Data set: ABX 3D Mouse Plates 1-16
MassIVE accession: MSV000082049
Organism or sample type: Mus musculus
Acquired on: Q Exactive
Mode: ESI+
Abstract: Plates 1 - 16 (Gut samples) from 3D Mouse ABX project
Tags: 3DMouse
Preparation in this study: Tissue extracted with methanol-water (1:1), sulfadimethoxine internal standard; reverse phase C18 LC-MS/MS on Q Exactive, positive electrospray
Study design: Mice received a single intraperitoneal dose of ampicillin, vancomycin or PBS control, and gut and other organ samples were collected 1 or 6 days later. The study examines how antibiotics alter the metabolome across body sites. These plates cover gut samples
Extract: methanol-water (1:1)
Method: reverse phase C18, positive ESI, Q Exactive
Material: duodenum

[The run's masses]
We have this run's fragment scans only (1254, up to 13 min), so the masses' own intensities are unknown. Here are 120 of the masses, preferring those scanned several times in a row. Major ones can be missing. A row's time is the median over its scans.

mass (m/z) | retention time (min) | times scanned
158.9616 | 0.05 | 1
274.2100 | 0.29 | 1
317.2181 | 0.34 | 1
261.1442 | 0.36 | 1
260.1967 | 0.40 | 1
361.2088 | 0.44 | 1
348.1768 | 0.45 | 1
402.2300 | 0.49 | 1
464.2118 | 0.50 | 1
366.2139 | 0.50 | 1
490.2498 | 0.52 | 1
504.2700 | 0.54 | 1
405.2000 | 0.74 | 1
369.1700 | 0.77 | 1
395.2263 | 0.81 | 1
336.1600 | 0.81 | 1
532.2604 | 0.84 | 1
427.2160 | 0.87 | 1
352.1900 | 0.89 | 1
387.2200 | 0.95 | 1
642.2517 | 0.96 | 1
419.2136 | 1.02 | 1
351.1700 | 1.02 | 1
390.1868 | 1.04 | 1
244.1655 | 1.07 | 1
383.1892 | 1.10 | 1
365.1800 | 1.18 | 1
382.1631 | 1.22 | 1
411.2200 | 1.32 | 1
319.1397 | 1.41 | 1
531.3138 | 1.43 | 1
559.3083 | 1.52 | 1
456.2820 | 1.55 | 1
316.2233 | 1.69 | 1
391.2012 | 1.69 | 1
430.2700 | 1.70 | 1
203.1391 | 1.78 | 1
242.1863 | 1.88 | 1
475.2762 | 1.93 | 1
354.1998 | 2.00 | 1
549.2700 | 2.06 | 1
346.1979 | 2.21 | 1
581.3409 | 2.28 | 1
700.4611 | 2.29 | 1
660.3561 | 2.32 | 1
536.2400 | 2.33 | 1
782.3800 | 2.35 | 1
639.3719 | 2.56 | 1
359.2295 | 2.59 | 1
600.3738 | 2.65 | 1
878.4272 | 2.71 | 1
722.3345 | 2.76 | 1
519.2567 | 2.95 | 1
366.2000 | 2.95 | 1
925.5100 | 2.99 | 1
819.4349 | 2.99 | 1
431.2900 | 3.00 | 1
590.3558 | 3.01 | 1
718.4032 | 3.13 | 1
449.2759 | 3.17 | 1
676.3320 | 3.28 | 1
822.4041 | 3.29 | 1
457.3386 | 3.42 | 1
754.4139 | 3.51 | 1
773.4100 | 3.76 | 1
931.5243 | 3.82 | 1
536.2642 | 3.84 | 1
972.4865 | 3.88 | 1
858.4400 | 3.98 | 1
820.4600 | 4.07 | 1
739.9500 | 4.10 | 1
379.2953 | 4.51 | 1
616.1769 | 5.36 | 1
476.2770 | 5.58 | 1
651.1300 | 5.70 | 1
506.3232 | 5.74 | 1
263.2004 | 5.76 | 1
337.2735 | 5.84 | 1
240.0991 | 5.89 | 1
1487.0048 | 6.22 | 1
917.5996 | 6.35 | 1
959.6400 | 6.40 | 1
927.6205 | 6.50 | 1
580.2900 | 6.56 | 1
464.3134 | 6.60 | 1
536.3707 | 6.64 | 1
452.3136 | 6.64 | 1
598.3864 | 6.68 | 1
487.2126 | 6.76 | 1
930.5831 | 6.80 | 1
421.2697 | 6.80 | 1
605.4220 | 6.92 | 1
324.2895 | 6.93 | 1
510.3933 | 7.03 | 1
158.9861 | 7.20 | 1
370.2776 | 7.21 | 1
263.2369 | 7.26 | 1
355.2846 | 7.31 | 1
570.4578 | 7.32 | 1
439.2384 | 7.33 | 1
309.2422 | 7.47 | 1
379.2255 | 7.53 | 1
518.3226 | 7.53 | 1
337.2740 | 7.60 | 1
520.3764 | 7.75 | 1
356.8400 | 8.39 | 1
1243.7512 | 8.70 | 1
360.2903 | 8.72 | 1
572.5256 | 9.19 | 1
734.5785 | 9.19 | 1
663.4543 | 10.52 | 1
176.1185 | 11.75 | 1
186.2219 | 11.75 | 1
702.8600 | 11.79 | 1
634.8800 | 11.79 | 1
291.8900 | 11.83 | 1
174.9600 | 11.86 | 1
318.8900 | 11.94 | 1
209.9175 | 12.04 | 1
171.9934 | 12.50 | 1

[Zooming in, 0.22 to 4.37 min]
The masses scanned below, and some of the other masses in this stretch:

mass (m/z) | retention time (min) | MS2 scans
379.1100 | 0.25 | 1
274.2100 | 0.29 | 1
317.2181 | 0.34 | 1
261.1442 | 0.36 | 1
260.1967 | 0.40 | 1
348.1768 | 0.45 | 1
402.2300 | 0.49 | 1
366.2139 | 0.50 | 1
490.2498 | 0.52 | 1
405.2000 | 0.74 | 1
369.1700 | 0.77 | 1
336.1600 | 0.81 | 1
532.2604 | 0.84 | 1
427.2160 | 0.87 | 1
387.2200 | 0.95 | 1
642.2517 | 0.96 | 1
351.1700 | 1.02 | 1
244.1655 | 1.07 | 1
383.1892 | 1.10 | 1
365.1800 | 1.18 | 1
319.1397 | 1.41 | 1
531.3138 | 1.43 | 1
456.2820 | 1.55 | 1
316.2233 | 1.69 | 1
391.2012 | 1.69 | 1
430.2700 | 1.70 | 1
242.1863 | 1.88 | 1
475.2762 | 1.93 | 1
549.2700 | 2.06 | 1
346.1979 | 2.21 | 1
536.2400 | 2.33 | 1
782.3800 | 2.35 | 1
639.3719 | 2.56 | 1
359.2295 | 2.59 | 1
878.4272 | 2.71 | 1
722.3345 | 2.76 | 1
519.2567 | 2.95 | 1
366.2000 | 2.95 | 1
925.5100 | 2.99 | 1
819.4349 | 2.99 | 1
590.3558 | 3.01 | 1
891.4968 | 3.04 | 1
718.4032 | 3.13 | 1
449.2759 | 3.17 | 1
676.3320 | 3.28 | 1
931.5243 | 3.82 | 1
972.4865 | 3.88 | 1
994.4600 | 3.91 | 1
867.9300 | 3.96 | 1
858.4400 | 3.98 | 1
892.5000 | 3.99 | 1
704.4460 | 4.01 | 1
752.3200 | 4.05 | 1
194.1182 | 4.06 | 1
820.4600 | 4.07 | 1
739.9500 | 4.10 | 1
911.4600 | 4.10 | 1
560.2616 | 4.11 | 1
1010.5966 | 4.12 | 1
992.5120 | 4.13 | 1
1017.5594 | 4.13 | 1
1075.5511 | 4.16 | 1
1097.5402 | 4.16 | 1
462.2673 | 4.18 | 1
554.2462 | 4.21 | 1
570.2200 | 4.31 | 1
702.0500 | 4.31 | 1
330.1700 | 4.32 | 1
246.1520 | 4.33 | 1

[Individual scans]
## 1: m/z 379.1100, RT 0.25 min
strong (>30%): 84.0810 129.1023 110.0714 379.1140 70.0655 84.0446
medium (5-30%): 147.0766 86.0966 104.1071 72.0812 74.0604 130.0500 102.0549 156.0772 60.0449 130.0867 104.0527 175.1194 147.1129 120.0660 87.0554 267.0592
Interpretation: By mass alone: 147.1129 C6H15N2O2+, 147.0766 C5H11N2O3+, 130.0867 C6H12NO2+, 130.0500 C5H8NO3+, 120.0660 C4H10NO3+, 110.0714 C5H8N3+, 104.1071 C5H14NO+, 102.0549 C4H8NO2+, 87.0554 C3H7N2O+, 86.0966 C5H12N+, 84.0810 C5H10N+, 84.0446 C4H6NO+, 74.0604 C3H8NO+, 72.0812 C4H10N+, 70.0655 C4H8N+, 60.0449 C2H6NO+. Possible markers: 110.0714 (histidine immonium), 104.1071 (choline), 86.0966 (leucine or isoleucine immonium). Tentative formulas, best first: C12H19N4O10+ 0.48.

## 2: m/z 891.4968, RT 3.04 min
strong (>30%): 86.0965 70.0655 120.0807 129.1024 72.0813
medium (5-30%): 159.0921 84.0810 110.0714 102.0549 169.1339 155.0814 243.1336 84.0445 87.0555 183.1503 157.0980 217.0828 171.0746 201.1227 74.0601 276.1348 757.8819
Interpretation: Ion formula probably C44H68N8NaO10+. Another ion of the same compound would help confirm this. Confidence 0.52.
Annotated peaks:
70.0655 = C4H8N+
72.0813 = C4H10N+
74.0601 = C3H8NO+
84.0445 = C4H6NO+
84.0810 = C5H10N+
86.0965 = C5H12N+
87.0555 = C3H7N2O+
102.0549 = C4H8NO2+
110.0714 = C5H8N3+
120.0807 = C8H10N+
155.0814 = C7H11N2O2+
159.0921 = C10H11N2+
169.1339 = C9H17N2O+
183.1503 = C10H19N2O+
276.1348 = C14H18N3O3+

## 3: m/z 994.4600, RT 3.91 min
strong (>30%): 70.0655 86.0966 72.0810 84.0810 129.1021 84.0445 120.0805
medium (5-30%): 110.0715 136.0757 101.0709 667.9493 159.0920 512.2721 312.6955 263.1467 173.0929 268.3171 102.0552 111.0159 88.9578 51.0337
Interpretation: By mass alone: 159.0920 C10H11N2+, 136.0757 C8H10NO+, 120.0805 C8H10N+, 110.0715 C5H8N3+, 102.0552 C4H8NO2+, 101.0709 C4H9N2O+, 86.0966 C5H12N+, 84.0810 C5H10N+, 84.0445 C4H6NO+, 72.0810 C4H10N+, 70.0655 C4H8N+. Possible markers: 136.0757 (tyrosine immonium), 120.0805 (phenylalanine immonium), 110.0715 (histidine immonium).

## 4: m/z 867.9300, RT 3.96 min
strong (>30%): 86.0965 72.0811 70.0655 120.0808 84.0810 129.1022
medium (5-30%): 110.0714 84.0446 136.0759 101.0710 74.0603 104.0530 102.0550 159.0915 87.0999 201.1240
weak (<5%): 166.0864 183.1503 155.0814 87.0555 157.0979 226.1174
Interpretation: By mass alone: 159.0915 C10H11N2+, 136.0759 C8H10NO+, 120.0808 C8H10N+, 110.0714 C5H8N3+, 102.0550 C4H8NO2+, 101.0710 C4H9N2O+, 86.0965 C5H12N+, 84.0810 C5H10N+, 84.0446 C4H6NO+, 74.0603 C3H8NO+, 72.0811 C4H10N+, 70.0655 C4H8N+. Possible markers: 136.0759 (tyrosine immonium), 120.0808 (phenylalanine immonium), 110.0714 (histidine immonium).

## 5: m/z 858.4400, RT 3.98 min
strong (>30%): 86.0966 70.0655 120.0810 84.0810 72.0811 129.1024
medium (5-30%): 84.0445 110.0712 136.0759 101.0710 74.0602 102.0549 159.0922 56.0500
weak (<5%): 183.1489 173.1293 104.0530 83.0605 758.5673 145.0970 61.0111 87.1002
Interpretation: By mass alone: 159.0922 C10H11N2+, 136.0759 C8H10NO+, 120.0810 C8H10N+, 110.0712 C5H8N3+, 102.0549 C4H8NO2+, 101.0710 C4H9N2O+, 86.0966 C5H12N+, 84.0810 C5H10N+, 84.0445 C4H6NO+, 74.0602 C3H8NO+, 72.0811 C4H10N+, 70.0655 C4H8N+, 56.0500 C3H6N+. Possible markers: 120.0810 (phenylalanine immonium), 110.0712 (histidine immonium), 86.0966 (leucine or isoleucine immonium).

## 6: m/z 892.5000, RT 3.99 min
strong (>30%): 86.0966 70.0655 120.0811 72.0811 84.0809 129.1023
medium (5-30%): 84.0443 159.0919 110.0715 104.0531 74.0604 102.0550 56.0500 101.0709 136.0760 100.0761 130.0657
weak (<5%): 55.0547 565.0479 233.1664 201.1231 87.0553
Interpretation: By mass alone: 159.0919 C10H11N2+, 136.0760 C8H10NO+, 130.0657 C9H8N+, 120.0811 C8H10N+, 110.0715 C5H8N3+, 102.0550 C4H8NO2+, 101.0709 C4H9N2O+, 100.0761 C5H10NO+, 86.0966 C5H12N+, 84.0809 C5H10N+, 84.0443 C4H6NO+, 74.0604 C3H8NO+, 72.0811 C4H10N+, 70.0655 C4H8N+, 56.0500 C3H6N+. Possible markers: 159.0919 (tryptophan immonium), 120.0811 (phenylalanine immonium), 110.0715 (histidine immonium).

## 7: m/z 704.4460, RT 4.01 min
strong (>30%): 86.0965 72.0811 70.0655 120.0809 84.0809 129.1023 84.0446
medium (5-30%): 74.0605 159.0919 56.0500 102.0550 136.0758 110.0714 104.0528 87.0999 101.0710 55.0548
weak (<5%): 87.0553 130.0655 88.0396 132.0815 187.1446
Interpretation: Tentative formulas, best first: C36H63N3NaO9+ 0.80. The first would be C36H63N3O9 as [M+Na]+. If C36H63N3NaO9+: fragments: 159.0919 C10H11N2+, 136.0758 C8H10NO+, 130.0655 C9H8N+, 120.0809 C8H10N+, 110.0714 C5H8N3+, 102.0550 C4H8NO2+, 101.0710 C4H9N2O+, 87.0553 C3H7N2O+, 86.0965 C5H12N+, 84.0809 C5H10N+, 84.0446 C4H6NO+, 74.0605 C3H8NO+, 72.0811 C4H10N+, 70.0655 C4H8N+, 56.0500 C3H6N+, 55.0548 C4H7+.

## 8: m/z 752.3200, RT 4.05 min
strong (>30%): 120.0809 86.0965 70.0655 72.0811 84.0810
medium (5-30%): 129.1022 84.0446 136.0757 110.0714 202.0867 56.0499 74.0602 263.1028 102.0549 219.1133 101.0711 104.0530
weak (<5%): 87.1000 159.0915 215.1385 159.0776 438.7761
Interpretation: By mass alone: 136.0757 C8H10NO+, 120.0809 C8H10N+, 110.0714 C5H8N3+, 102.0549 C4H8NO2+, 101.0711 C4H9N2O+, 86.0965 C5H12N+, 84.0810 C5H10N+, 84.0446 C4H6NO+, 74.0602 C3H8NO+, 72.0811 C4H10N+, 70.0655 C4H8N+, 56.0499 C3H6N+. Possible markers: 136.0757 (tyrosine immonium), 120.0809 (phenylalanine immonium), 110.0714 (histidine immonium). Tentative formulas, best first: C30H50N5O17+ 0.16.

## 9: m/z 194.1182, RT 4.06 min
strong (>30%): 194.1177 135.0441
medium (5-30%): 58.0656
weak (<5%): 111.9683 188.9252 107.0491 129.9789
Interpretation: Tentatively (4-carboxyphenyl)methyl-trimethylazanium, C[N+](C)(C)Cc1ccc(C(=O)O)cc1 (C11H16NO2, [M]+). Confidence 0.58.
Structure candidates for C11H16NO2 [M]+, most likely first:
58% (4-carboxyphenyl)methyl-trimethylazanium, C[N+](C)(C)Cc1ccc(C(=O)O)cc1
6% (3-carboxyphenyl)methyl-trimethylazanium, C[N+](C)(C)Cc1cccc(C(=O)O)c1
36% not listed
Annotated peaks:
58.0656 = C3H8N+
135.0441 = C8H7O2+ (loss of C3H9N)
194.1177 = precursor

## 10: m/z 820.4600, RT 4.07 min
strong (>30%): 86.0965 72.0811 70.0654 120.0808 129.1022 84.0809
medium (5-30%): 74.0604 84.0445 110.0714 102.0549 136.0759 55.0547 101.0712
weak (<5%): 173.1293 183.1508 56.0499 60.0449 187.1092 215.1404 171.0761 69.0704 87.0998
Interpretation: Ion formula probably C43H62N7O9+. Another ion of the same compound would help confirm this. Confidence 0.53.
Annotated peaks:
55.0547 = C4H7+
70.0654 = C4H8N+
72.0811 = C4H10N+
74.0604 = C3H8NO+
84.0445 = C4H6NO+
84.0809 = C5H10N+
86.0965 = C5H12N+
101.0712 = C4H9N2O+
102.0549 = C4H8NO2+
110.0714 = C5H8N3+
120.0808 = C8H10N+
136.0759 = C8H10NO+
173.1293 = C8H17N2O2+

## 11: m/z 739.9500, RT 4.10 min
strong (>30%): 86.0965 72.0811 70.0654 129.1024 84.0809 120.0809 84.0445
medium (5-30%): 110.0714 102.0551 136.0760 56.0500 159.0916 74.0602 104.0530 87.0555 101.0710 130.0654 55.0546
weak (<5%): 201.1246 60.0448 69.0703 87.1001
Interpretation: By mass alone: 159.0916 C10H11N2+, 136.0760 C8H10NO+, 130.0654 C9H8N+, 120.0809 C8H10N+, 110.0714 C5H8N3+, 102.0551 C4H8NO2+, 101.0710 C4H9N2O+, 87.0555 C3H7N2O+, 86.0965 C5H12N+, 84.0809 C5H10N+, 84.0445 C4H6NO+, 74.0602 C3H8NO+, 72.0811 C4H10N+, 70.0654 C4H8N+, 56.0500 C3H6N+, 55.0546 C4H7+. Possible markers: 136.0760 (tyrosine immonium), 120.0809 (phenylalanine immonium), 110.0714 (histidine immonium).

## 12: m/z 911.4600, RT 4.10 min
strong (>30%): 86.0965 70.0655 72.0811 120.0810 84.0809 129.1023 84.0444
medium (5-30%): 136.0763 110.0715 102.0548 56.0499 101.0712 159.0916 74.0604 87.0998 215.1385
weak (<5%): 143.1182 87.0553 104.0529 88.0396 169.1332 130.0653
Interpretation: By mass alone: 159.0916 C10H11N2+, 136.0763 C8H10NO+, 120.0810 C8H10N+, 110.0715 C5H8N3+, 102.0548 C4H8NO2+, 101.0712 C4H9N2O+, 86.0965 C5H12N+, 84.0809 C5H10N+, 84.0444 C4H6NO+, 74.0604 C3H8NO+, 72.0811 C4H10N+, 70.0655 C4H8N+, 56.0499 C3H6N+. Possible markers: 136.0763 (tyrosine immonium), 120.0810 (phenylalanine immonium), 110.0715 (histidine immonium).

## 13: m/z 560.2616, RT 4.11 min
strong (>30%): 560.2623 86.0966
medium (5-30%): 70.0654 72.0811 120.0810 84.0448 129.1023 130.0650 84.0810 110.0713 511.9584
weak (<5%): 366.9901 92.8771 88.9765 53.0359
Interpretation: By mass alone: 130.0650 C9H8N+, 120.0810 C8H10N+, 110.0713 C5H8N3+, 86.0966 C5H12N+, 84.0810 C5H10N+, 84.0448 C4H6NO+, 72.0811 C4H10N+, 70.0654 C4H8N+. Possible markers: 120.0810 (phenylalanine immonium), 86.0966 (leucine or isoleucine immonium), 70.0654 (proline immonium).

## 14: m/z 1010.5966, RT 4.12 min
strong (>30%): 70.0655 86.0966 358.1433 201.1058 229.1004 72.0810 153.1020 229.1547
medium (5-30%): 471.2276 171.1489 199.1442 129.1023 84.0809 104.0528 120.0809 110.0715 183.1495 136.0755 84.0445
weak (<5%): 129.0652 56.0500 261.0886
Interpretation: By mass alone: 120.0809 C8H10N+, 110.0715 C5H8N3+, 86.0966 C5H12N+, 84.0809 C5H10N+, 84.0445 C4H6NO+, 72.0810 C4H10N+, 70.0655 C4H8N+. Possible markers: 120.0809 (phenylalanine immonium), 110.0715 (histidine immonium), 86.0966 (leucine or isoleucine immonium).

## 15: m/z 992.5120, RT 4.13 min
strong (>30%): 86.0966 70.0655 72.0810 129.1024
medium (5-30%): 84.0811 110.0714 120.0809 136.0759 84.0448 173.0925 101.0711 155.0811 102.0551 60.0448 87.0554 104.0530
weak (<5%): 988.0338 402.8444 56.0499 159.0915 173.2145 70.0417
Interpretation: By mass alone: 173.0925 C7H13N2O3+, 136.0759 C8H10NO+, 120.0809 C8H10N+, 110.0714 C5H8N3+, 102.0551 C4H8NO2+, 101.0711 C4H9N2O+, 87.0554 C3H7N2O+, 86.0966 C5H12N+, 84.0811 C5H10N+, 84.0448 C4H6NO+, 72.0810 C4H10N+, 70.0655 C4H8N+, 60.0448 C2H6NO+. Possible markers: 136.0759 (tyrosine immonium), 120.0809 (phenylalanine immonium), 110.0714 (histidine immonium).

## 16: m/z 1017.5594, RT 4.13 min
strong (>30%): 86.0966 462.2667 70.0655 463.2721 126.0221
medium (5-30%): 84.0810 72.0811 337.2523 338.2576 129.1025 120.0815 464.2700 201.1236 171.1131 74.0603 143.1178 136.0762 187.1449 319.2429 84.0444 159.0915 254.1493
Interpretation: By mass alone: 171.1131 C8H15N2O2+, 159.0915 C10H11N2+, 143.1178 C7H15N2O+, 136.0762 C8H10NO+, 120.0815 C8H10N+, 86.0966 C5H12N+, 84.0810 C5H10N+, 84.0444 C4H6NO+, 74.0603 C3H8NO+, 72.0811 C4H10N+, 70.0655 C4H8N+. Possible markers: 86.0966 (leucine or isoleucine immonium), 84.0810 (lysine or pipecolate immonium), 70.0655 (proline immonium).

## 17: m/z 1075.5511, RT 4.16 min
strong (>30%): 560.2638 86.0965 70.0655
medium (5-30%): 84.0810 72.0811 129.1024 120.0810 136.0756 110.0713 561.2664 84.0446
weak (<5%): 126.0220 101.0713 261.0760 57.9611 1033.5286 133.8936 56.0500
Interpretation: By mass alone: 136.0756 C8H10NO+, 120.0810 C8H10N+, 110.0713 C5H8N3+, 86.0965 C5H12N+, 84.0810 C5H10N+, 84.0446 C4H6NO+, 72.0811 C4H10N+, 70.0655 C4H8N+. Possible markers: 120.0810 (phenylalanine immonium), 86.0965 (leucine or isoleucine immonium), 84.0810 (lysine or pipecolate immonium).

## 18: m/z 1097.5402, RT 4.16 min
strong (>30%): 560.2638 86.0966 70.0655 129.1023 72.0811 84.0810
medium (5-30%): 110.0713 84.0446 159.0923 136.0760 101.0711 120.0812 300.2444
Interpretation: By mass alone: 159.0923 C10H11N2+, 136.0760 C8H10NO+, 120.0812 C8H10N+, 110.0713 C5H8N3+, 101.0711 C4H9N2O+, 86.0966 C5H12N+, 84.0810 C5H10N+, 84.0446 C4H6NO+, 72.0811 C4H10N+, 70.0655 C4H8N+. Possible markers: 110.0713 (histidine immonium), 86.0966 (leucine or isoleucine immonium), 84.0810 (lysine or pipecolate immonium).

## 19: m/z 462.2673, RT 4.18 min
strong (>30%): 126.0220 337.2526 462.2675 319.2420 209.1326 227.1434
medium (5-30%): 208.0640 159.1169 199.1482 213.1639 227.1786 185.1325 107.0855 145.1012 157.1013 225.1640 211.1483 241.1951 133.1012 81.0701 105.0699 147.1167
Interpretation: Ion formula probably C26H40NO4S+. Confidence 0.64.
Annotated peaks:
81.0701 = C6H9+
105.0699 = C8H9+
107.0855 = C8H11+
126.0220 = C2H8NO3S+
133.1012 = C10H13+
145.1012 = C11H13+
147.1167 = C11H15+
157.1013 = C12H13+
159.1169 = C12H15+
185.1325 = C14H17+
199.1482 = C15H19+
208.0640 = C7H14NO4S+
209.1326 = C16H17+
211.1483 = C16H19+
213.1639 = C16H21+
225.1640 = C17H21+
227.1434 = C16H19O+
241.1951 = C18H25+
319.2420 = C24H31+
337.2526 = C24H33O+
462.2675 = precursor

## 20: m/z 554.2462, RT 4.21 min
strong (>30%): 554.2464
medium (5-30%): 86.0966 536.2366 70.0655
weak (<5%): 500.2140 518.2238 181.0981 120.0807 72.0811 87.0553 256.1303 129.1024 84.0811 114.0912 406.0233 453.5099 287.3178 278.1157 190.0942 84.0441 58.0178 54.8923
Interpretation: Mass differences fit H2O to 536.2366, 3 H2O to 500.2140. By mass alone: 120.0807 C8H10N+, 114.0912 C6H12NO+, 87.0553 C3H7N2O+, 86.0966 C5H12N+, 84.0811 C5H10N+, 84.0441 C4H6NO+, 72.0811 C4H10N+, 70.0655 C4H8N+. Possible markers: 120.0807 (phenylalanine immonium), 86.0966 (leucine or isoleucine immonium), 70.0655 (proline immonium). Tentative formulas, best first: C24H36N5O10+ 0.11.

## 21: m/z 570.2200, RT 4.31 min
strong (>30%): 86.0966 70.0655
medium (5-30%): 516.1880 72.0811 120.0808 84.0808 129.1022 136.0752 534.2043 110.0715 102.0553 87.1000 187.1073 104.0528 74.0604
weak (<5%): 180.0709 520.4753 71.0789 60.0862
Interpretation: Mass differences fit 3 H2O to 516.1880. By mass alone: 120.0808 C8H10N+, 110.0715 C5H8N3+, 102.0553 C4H8NO2+, 86.0966 C5H12N+, 84.0808 C5H10N+, 74.0604 C3H8NO+, 72.0811 C4H10N+, 70.0655 C4H8N+. Possible markers: 120.0808 (phenylalanine immonium), 86.0966 (leucine or isoleucine immonium), 84.0808 (lysine or pipecolate immonium).

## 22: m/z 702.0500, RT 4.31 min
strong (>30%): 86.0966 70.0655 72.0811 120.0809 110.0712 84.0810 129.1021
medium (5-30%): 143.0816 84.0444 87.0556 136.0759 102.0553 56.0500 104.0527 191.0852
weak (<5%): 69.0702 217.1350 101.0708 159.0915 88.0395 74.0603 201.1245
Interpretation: By mass alone: 143.0816 C6H11N2O2+, 136.0759 C8H10NO+, 120.0809 C8H10N+, 110.0712 C5H8N3+, 102.0553 C4H8NO2+, 87.0556 C3H7N2O+, 86.0966 C5H12N+, 84.0810 C5H10N+, 84.0444 C4H6NO+, 72.0811 C4H10N+, 70.0655 C4H8N+, 56.0500 C3H6N+. Possible markers: 120.0809 (phenylalanine immonium), 110.0712 (histidine immonium), 86.0966 (leucine or isoleucine immonium).

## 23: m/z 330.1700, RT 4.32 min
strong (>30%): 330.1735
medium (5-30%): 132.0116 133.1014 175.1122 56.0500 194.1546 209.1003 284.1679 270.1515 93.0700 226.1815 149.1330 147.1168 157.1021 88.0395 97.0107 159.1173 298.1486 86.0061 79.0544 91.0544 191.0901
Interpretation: By mass alone: 159.1173 C12H15+, 149.1330 C11H17+, 147.1168 C11H15+, 133.1014 C10H13+, 93.0700 C7H9+, 91.0544 C7H7+, 88.0395 C3H6NO2+, 79.0544 C6H7+, 56.0500 C3H6N+. Possible markers: 91.0544 (benzyl or tropylium).

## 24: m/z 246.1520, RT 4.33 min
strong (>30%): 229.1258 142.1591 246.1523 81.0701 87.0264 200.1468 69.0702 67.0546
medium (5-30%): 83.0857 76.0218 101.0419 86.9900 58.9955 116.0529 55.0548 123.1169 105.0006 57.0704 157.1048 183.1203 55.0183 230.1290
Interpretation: Likely 2-octyl-1,3-thiazolidine-4-carboxylic acid, CCCCCCCCC1NC(C(=O)O)CS1 (C12H23NO2S, [M+H]+). Confidence 0.70. Likely class: Carboxylic acids and derivatives.
Structure candidates for C12H23NO2S [M+H]+, most likely first:
70% 2-octyl-1,3-thiazolidine-4-carboxylic acid, CCCCCCCCC1NC(C(=O)O)CS1
30% not listed
Annotated peaks:
55.0183 = C3H3O+
55.0548 = C4H7+
57.0704 = C4H9+ (piece *CCCC)
58.9955 = C2H3S+
67.0546 = C5H7+
69.0702 = C5H9+
76.0218 = C2H6NS+
81.0701 = C6H9+
83.0857 = C6H11+
86.9900 = C3H3OS+
87.0264 = C4H7S+
101.0419 = C5H9S+
105.0006 = C3H5O2S+
116.0529 = C5H10NS+
123.1169 = C9H15+
142.1591 = C9H20N+
157.1048 = C9H17S+ (loss of C3H7NO2)
183.1203 = C11H19S+ (loss of CH5NO2)
200.1468 = C11H22NS+ (loss of CH2O2)
229.1258 = C12H21O2S+ (loss of NH3)
246.1523 = precursor

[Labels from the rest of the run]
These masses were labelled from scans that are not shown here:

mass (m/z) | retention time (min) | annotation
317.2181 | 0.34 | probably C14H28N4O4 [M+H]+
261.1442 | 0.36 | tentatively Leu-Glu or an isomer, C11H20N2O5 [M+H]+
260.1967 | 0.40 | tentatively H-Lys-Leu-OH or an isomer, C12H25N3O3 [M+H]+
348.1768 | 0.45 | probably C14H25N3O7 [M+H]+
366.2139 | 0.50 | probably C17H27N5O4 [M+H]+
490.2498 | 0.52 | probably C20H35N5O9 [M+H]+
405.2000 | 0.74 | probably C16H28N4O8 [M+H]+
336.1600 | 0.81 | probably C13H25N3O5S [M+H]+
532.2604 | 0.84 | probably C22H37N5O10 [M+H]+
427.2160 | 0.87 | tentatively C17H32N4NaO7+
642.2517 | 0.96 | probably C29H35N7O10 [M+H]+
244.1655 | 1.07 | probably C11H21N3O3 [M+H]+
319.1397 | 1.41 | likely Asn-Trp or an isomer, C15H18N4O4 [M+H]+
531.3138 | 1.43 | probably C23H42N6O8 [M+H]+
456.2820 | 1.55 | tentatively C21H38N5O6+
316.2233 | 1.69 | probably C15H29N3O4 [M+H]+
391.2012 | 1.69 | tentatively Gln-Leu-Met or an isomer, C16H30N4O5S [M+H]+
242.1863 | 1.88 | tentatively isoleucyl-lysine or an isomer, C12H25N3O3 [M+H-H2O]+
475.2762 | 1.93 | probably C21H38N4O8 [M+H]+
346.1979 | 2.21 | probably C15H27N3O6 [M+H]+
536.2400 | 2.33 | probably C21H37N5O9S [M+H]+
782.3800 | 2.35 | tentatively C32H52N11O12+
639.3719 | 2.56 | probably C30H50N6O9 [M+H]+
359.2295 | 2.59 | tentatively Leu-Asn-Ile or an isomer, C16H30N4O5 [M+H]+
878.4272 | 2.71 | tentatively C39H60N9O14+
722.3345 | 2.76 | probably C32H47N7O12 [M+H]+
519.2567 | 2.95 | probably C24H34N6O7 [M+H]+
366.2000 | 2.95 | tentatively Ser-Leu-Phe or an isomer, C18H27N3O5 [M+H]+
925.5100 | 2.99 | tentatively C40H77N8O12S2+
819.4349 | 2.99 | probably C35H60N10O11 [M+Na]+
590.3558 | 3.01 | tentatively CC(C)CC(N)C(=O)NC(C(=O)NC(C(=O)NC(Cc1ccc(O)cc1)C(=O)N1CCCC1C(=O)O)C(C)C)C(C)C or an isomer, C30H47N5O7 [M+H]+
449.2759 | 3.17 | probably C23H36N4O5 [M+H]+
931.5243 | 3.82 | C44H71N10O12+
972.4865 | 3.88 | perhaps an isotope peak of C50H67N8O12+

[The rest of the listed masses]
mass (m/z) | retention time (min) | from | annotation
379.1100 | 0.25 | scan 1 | unassigned
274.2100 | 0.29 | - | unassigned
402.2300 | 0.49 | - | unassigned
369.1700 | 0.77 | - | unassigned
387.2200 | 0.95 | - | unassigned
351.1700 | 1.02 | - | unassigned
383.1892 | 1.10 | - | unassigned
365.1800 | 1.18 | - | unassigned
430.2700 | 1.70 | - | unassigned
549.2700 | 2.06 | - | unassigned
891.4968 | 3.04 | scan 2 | tentatively C44H68N8NaO10+
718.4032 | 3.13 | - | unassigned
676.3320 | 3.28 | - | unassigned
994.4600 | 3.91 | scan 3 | unassigned
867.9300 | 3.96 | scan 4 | unassigned
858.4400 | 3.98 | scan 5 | unassigned
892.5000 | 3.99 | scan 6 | unassigned
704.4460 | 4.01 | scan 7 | unassigned
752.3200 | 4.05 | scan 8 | unassigned
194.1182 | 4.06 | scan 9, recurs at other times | tentatively (4-carboxyphenyl)methyl-trimethylazanium, C11H16NO2 [M]+, usually a lab contaminant (perhaps background, or a peak's tail)
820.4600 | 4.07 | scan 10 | tentatively C43H62N7O9+
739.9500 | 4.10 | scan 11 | unassigned
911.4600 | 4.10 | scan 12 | unassigned
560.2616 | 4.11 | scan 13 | unassigned
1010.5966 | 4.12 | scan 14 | unassigned
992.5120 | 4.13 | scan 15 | unassigned
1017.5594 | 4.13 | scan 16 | unassigned
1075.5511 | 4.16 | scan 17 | unassigned
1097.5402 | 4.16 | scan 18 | unassigned
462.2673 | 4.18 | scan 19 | tentatively C26H40NO4S+
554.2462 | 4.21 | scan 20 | unassigned
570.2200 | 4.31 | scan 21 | unassigned
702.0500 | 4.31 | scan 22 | unassigned
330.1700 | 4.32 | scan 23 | unassigned
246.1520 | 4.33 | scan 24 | likely 2-octyl-1,3-thiazolidine-4-carboxylic acid, C12H23NO2S [M+H]+